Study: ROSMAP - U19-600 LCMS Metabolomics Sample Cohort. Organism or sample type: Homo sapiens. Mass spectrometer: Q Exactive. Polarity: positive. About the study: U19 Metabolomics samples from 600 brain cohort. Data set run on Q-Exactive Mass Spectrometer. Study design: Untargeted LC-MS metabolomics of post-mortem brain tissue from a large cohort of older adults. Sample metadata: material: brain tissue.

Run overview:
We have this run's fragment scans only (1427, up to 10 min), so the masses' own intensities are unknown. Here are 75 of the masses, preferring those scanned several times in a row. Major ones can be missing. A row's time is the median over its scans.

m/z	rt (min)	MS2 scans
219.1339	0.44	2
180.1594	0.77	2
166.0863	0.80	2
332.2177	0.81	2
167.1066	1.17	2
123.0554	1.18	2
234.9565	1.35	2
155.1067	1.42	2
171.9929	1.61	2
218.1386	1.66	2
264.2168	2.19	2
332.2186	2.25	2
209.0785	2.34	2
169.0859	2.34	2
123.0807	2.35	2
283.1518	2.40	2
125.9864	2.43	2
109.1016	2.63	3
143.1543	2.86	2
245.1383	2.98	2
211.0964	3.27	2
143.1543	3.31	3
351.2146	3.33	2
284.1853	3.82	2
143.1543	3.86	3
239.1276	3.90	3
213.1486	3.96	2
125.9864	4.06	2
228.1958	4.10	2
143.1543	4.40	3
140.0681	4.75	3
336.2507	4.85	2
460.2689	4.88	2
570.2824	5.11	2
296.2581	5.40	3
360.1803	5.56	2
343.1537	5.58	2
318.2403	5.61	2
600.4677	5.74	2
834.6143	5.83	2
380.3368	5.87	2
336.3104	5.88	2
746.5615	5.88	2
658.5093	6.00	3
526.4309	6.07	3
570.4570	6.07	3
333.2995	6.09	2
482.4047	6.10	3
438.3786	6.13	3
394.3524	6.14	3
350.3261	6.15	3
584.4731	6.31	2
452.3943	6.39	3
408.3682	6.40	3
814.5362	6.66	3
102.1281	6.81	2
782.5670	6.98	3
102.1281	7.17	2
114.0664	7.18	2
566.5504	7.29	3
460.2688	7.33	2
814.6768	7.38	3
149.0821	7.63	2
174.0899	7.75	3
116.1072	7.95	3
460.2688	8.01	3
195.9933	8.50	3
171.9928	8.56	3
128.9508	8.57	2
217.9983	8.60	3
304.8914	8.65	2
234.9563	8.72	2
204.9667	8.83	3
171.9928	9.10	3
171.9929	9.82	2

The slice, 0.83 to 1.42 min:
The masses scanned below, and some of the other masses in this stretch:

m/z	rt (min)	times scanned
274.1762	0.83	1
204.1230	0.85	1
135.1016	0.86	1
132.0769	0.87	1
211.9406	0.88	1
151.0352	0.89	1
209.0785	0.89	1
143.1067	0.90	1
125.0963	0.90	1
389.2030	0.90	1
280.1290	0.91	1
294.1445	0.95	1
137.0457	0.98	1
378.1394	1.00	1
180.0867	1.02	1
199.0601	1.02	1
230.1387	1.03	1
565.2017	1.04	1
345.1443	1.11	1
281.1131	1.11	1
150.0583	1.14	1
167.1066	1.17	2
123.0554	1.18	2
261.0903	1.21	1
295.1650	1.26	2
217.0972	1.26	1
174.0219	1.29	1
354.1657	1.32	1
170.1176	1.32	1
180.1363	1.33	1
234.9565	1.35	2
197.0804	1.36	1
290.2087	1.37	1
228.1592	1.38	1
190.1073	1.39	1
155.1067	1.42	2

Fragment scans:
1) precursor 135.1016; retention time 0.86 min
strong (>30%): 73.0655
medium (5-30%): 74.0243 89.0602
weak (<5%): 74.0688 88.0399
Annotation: Likely 2-(2-Ethoxyethoxy)ethanol, CCOCCOCCO (C6H14O3, [M+H]+). Likely class: Organooxygen compounds.
Peak formulas, by exact mass:
  89.0602 C4H9O2+ (loss of C2H6O)
  73.0655 C4H9O+ (*CCOCC)
Possible structures for C6H14O3 [M+H]+ (probability):
  2-(2-Ethoxyethoxy)ethanol, CCOCCOCCO 0.80
  something else 0.20

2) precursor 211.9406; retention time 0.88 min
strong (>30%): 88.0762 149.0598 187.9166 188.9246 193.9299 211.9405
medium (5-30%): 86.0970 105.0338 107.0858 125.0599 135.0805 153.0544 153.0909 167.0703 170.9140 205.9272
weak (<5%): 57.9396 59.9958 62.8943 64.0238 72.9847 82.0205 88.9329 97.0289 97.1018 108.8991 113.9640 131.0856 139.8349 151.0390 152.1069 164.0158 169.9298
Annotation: Likely inorganic or metal-containing ion.

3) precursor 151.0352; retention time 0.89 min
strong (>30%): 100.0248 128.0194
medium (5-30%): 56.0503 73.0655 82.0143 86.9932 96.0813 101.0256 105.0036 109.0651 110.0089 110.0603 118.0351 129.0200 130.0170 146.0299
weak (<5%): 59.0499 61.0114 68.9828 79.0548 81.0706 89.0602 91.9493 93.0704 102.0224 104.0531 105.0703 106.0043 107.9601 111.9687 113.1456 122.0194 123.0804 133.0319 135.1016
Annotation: Likely magnesium adduct ion: MgC5H7N2O2+.

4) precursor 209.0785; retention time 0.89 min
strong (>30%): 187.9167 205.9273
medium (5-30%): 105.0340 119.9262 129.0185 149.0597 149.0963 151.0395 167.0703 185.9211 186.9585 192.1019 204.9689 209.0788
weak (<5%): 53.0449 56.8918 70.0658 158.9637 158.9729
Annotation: Best ion formula, uncertain: C9H14NaO4+. Another ion of the same compound would help confirm this. Some main peaks are unassigned, so the spectrum may be mixed.

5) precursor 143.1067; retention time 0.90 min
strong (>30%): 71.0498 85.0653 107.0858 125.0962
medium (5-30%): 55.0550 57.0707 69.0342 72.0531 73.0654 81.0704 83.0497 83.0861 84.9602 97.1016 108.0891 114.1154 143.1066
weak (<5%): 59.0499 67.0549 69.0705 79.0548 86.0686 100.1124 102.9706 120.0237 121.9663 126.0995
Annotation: C8H15O2+; most likely C8H14O2 as [M+H]+. No structure assigned.
Peak formulas, by exact mass:
  143.1066 C8H15O2+ (precursor)
  125.0962 C8H13O+ (loss of H2O)
  107.0858 C8H11+ (loss of 2 H2O)
  97.1016 C7H13+ (loss of CH2O2)
  85.0653 C5H9O+ (loss of C3H6O)
  83.0861 C6H11+ (loss of C2H4O2)
  83.0497 C5H7O+ (loss of C3H8O)
  81.0704 C6H9+ (loss of C2H6O2)
  79.0548 C6H7+
  73.0654 C4H9O+ (loss of C4H6O)
  71.0498 C4H7O+ (loss of C4H8O)
  69.0342 C4H5O+ (loss of C4H10O)
  67.0549 C5H7+ (loss of C3H8O2)
  57.0707 C4H9+ (loss of C4H6O2)
  55.0550 C4H7+ (loss of C4H8O2)

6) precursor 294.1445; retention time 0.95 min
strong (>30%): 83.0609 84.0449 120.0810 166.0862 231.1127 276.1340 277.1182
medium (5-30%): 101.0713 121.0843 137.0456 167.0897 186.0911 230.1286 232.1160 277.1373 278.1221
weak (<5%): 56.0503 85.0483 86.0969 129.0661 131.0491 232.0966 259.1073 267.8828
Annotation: Tentatively Gln-Phe, NC(=O)CCC(N)C(=O)NC(Cc1ccccc1)C(=O)O or a related isomer (C14H19N3O4, [M+H]+). Likely class: Carboxylic acids and derivatives.
Peak formulas, by exact mass:
  277.1182 C14H17N2O4+ (loss of NH3)
  276.1340 C14H18N3O3+ (loss of H2O)
  232.0966 C13H14NO3+ (loss of CH6N2O)
  231.1127 C13H15N2O2+ (loss of CH5NO2)
  230.1286 C13H16N3O+ (loss of CH2O2 + H2O)
  186.0911 C12H12NO+
  166.0862 C9H12NO2+
  120.0810 C8H10N+
  101.0713 C4H9N2O+
  86.0969 C5H12N+
  84.0449 C4H6NO+
  83.0609 C4H7N2+

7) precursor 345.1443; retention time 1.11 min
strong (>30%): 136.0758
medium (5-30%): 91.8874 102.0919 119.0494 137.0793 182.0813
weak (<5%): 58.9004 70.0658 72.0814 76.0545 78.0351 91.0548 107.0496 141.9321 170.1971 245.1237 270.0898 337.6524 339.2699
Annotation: Likely Tyr-Tyr, NC(Cc1ccc(O)cc1)C(=O)NC(Cc1ccc(O)cc1)C(=O)O or a close isomer (C18H20N2O5, [M+H]+). Likely class: Carboxylic acids and derivatives.
Peak formulas, by exact mass:
  182.0813 C9H12NO3+
  136.0758 C8H10NO+
  119.0494 C8H7O+
  102.0919 C5H12NO+

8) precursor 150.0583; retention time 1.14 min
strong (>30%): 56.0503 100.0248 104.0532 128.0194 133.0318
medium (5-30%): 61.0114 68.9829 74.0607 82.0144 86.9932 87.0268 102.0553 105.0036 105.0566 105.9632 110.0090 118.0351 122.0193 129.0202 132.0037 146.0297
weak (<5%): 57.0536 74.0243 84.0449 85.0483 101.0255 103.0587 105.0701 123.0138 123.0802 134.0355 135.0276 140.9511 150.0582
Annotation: Ion formula C5H12NO2S+; adduct and structure open. Likely class: Carboxylic acids and derivatives. Possibly formed in the source.
Peak formulas, by exact mass:
  150.0582 C5H12NO2S+ (precursor)
  133.0318 C5H9O2S+ (loss of NH3)
  104.0532 C4H10NS+ (loss of CH2O2)
  102.0553 C4H8NO2+ (loss of CH4S)
  87.0268 C4H7S+ (loss of CH5NO2)
  74.0607 C3H8NO+ (loss of C2H4OS)
  61.0114 C2H5S+ (loss of C3H7NO2)
  56.0503 C3H6N+ (loss of C2H6O2S)

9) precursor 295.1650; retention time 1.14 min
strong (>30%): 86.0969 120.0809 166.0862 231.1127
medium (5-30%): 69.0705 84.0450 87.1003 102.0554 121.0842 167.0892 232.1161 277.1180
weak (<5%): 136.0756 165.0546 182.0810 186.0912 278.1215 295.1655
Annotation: Tentatively H-Leu-Tyr-OH, CC(C)CC(N)C(=O)NC(Cc1ccc(O)cc1)C(=O)O or a related isomer (C15H22N2O4, [M+H]+). Likely class: Carboxylic acids and derivatives.
Peak formulas, by exact mass:
  295.1655 C15H23N2O4+ (precursor)
  231.1127 C13H15N2O2+
  186.0912 C12H12NO+
  182.0810 C9H12NO3+
  166.0862 C9H12NO2+
  120.0809 C8H10N+
  102.0554 C4H8NO2+
  86.0969 C5H12N+
  84.0450 C4H6NO+
  69.0705 C5H9+

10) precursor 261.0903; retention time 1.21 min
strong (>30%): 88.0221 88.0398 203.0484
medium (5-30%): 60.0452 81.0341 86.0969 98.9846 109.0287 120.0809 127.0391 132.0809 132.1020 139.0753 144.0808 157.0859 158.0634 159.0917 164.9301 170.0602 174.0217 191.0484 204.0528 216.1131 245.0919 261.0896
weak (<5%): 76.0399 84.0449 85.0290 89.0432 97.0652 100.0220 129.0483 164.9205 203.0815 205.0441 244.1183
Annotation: Best ion formula, uncertain: C10H17N2O4S+. The call may need more than this one scan.
Peak formulas, by exact mass:
  261.0896 C10H17N2O4S+ (precursor)
  203.0484 C7H11N2O3S+ (loss of C3H6O)
  191.0484 C6H11N2O3S+ (loss of C4H6O)
  174.0217 C6H8NO3S+ (loss of C4H9NO)
  159.0917 C10H11N2+
  158.0634 C7H12NOS+
  157.0859 C8H13O3+
  139.0753 C8H11O2+
  132.1020 C6H14NO2+
  132.0809 C9H10N+
  127.0391 C6H7O3+
  120.0809 C8H10N+
  109.0287 C6H5O2+
  100.0220 C4H6NS+
  88.0398 C3H6NO2+
  88.0221 C3H6NS+
  86.0969 C5H12N+
  85.0290 C4H5O2+
  84.0449 C4H6NO+
  81.0341 C5H5O+
  60.0452 C2H6NO+

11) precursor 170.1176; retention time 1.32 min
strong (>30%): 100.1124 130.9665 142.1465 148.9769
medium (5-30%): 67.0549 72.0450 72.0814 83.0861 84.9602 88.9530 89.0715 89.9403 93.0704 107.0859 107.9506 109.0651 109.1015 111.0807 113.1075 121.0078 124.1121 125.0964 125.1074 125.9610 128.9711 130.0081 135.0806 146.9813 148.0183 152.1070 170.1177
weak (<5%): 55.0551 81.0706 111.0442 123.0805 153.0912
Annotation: Best ion formula, uncertain: C9H16NO2+. Some main peaks are unassigned, so the spectrum may be mixed.

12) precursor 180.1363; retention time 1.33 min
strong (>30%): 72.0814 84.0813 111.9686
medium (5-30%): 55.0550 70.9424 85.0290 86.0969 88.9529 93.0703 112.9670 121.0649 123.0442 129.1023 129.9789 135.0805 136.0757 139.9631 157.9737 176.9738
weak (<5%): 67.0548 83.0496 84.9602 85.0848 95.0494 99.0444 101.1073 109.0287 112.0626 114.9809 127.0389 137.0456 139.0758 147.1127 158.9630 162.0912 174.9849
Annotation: Low-mass fragments fit 86.0969 C5H12N+, 84.0813 C5H10N+. No formula scored well. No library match.

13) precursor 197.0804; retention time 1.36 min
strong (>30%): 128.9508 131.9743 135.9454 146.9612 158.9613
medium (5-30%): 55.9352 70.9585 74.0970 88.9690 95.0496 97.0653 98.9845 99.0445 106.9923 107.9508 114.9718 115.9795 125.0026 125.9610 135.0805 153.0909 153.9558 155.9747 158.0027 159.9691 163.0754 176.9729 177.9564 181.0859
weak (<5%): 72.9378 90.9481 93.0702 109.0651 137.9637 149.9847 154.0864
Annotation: Best ion formula, uncertain: C10H13O4+. The call may need more than this one scan. Some main peaks are unassigned, so the spectrum may be mixed.

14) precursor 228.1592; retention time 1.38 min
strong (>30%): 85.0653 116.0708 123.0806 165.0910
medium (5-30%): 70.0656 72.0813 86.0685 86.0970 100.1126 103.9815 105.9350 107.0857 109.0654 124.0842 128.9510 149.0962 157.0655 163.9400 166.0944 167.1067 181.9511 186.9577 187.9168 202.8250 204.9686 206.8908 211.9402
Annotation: Ion formula C12H22NO3+; adduct and structure open.
Peak formulas, by exact mass:
  167.1067 C10H15O2+ (loss of C2H7NO)
  165.0910 C10H13O2+
  149.0962 C10H13O+
  123.0806 C8H11O+
  109.0654 C7H9O+
  107.0857 C8H11+
  85.0653 C5H9O+

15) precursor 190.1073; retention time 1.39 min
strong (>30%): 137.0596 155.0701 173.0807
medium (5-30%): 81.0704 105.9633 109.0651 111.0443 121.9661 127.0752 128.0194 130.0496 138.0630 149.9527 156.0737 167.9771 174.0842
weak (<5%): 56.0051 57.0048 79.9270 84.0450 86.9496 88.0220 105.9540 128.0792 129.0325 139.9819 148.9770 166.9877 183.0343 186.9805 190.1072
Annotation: C8H16NO4+; most likely C8H12O4 as [M+NH4]+. No structure assigned.
Peak formulas, by exact mass:
  190.1072 C8H16NO4+ (precursor)
  173.0807 C8H13O4+ (loss of NH3)
  155.0701 C8H11O3+ (loss of H2O + NH3)
  137.0596 C8H9O2+ (loss of 2 H2O + NH3)
  127.0752 C7H11O2+ (loss of CH5NO2)
  111.0443 C6H7O2+
  109.0651 C7H9O+
  81.0704 C6H9+

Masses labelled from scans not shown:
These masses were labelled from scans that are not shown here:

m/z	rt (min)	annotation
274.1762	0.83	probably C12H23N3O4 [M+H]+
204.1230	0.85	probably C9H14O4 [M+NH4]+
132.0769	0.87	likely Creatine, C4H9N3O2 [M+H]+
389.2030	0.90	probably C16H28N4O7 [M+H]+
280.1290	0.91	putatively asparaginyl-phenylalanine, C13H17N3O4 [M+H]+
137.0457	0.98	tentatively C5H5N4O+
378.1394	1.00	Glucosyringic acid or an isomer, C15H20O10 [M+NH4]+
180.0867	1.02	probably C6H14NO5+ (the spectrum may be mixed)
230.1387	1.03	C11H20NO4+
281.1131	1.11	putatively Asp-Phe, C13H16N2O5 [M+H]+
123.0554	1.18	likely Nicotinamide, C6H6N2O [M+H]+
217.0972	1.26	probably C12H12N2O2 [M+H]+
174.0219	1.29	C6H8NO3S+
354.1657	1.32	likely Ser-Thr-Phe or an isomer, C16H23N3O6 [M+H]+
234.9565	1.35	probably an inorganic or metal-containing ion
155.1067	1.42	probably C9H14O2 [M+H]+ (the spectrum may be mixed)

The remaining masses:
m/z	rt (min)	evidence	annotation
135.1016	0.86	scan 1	likely 2-(2-Ethoxyethoxy)ethanol, C6H14O3 [M+H]+, usually a lab contaminant
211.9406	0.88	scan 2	probably an inorganic or metal-containing ion
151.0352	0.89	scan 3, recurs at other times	probably a magnesium adduct ion (perhaps background, or a peak's tail)
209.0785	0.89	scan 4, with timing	probably [M+Na]+ of the molecule that gives 204.1230 (C9H14O4)
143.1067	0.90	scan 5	probably C8H14O2 [M+H]+
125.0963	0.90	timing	probably [M+H-H2O]+ of the molecule that gives 143.1067 (C8H14O2)
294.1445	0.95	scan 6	tentatively Gln-Phe or an isomer, C14H19N3O4 [M+H]+
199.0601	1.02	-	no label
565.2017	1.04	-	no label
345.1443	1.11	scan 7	likely Tyr-Tyr or an isomer, C18H20N2O5 [M+H]+
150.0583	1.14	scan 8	C5H12NO2S+
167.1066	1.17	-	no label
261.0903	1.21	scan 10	tentatively C10H17N2O4S+
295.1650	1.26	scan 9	tentatively H-Leu-Tyr-OH or an isomer, C15H22N2O4 [M+H]+
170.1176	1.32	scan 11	tentatively C9H16NO2+ (the spectrum may be mixed)
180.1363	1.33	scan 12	no label
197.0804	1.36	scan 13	tentatively C10H13O4+ (the spectrum may be mixed)
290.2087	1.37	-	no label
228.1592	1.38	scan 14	C12H22NO3+
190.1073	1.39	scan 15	probably C8H12O4 [M+NH4]+

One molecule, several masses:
- At 0.85 min, 2 masses probably come from one molecule, C9H14O4: 204.1230 [M+NH4]+ and 209.0785 [M+Na]+.
- At 0.90 min, 2 masses probably come from one molecule, C8H14O2: 143.1067 [M+H]+ and 125.0963 [M+H-H2O]+.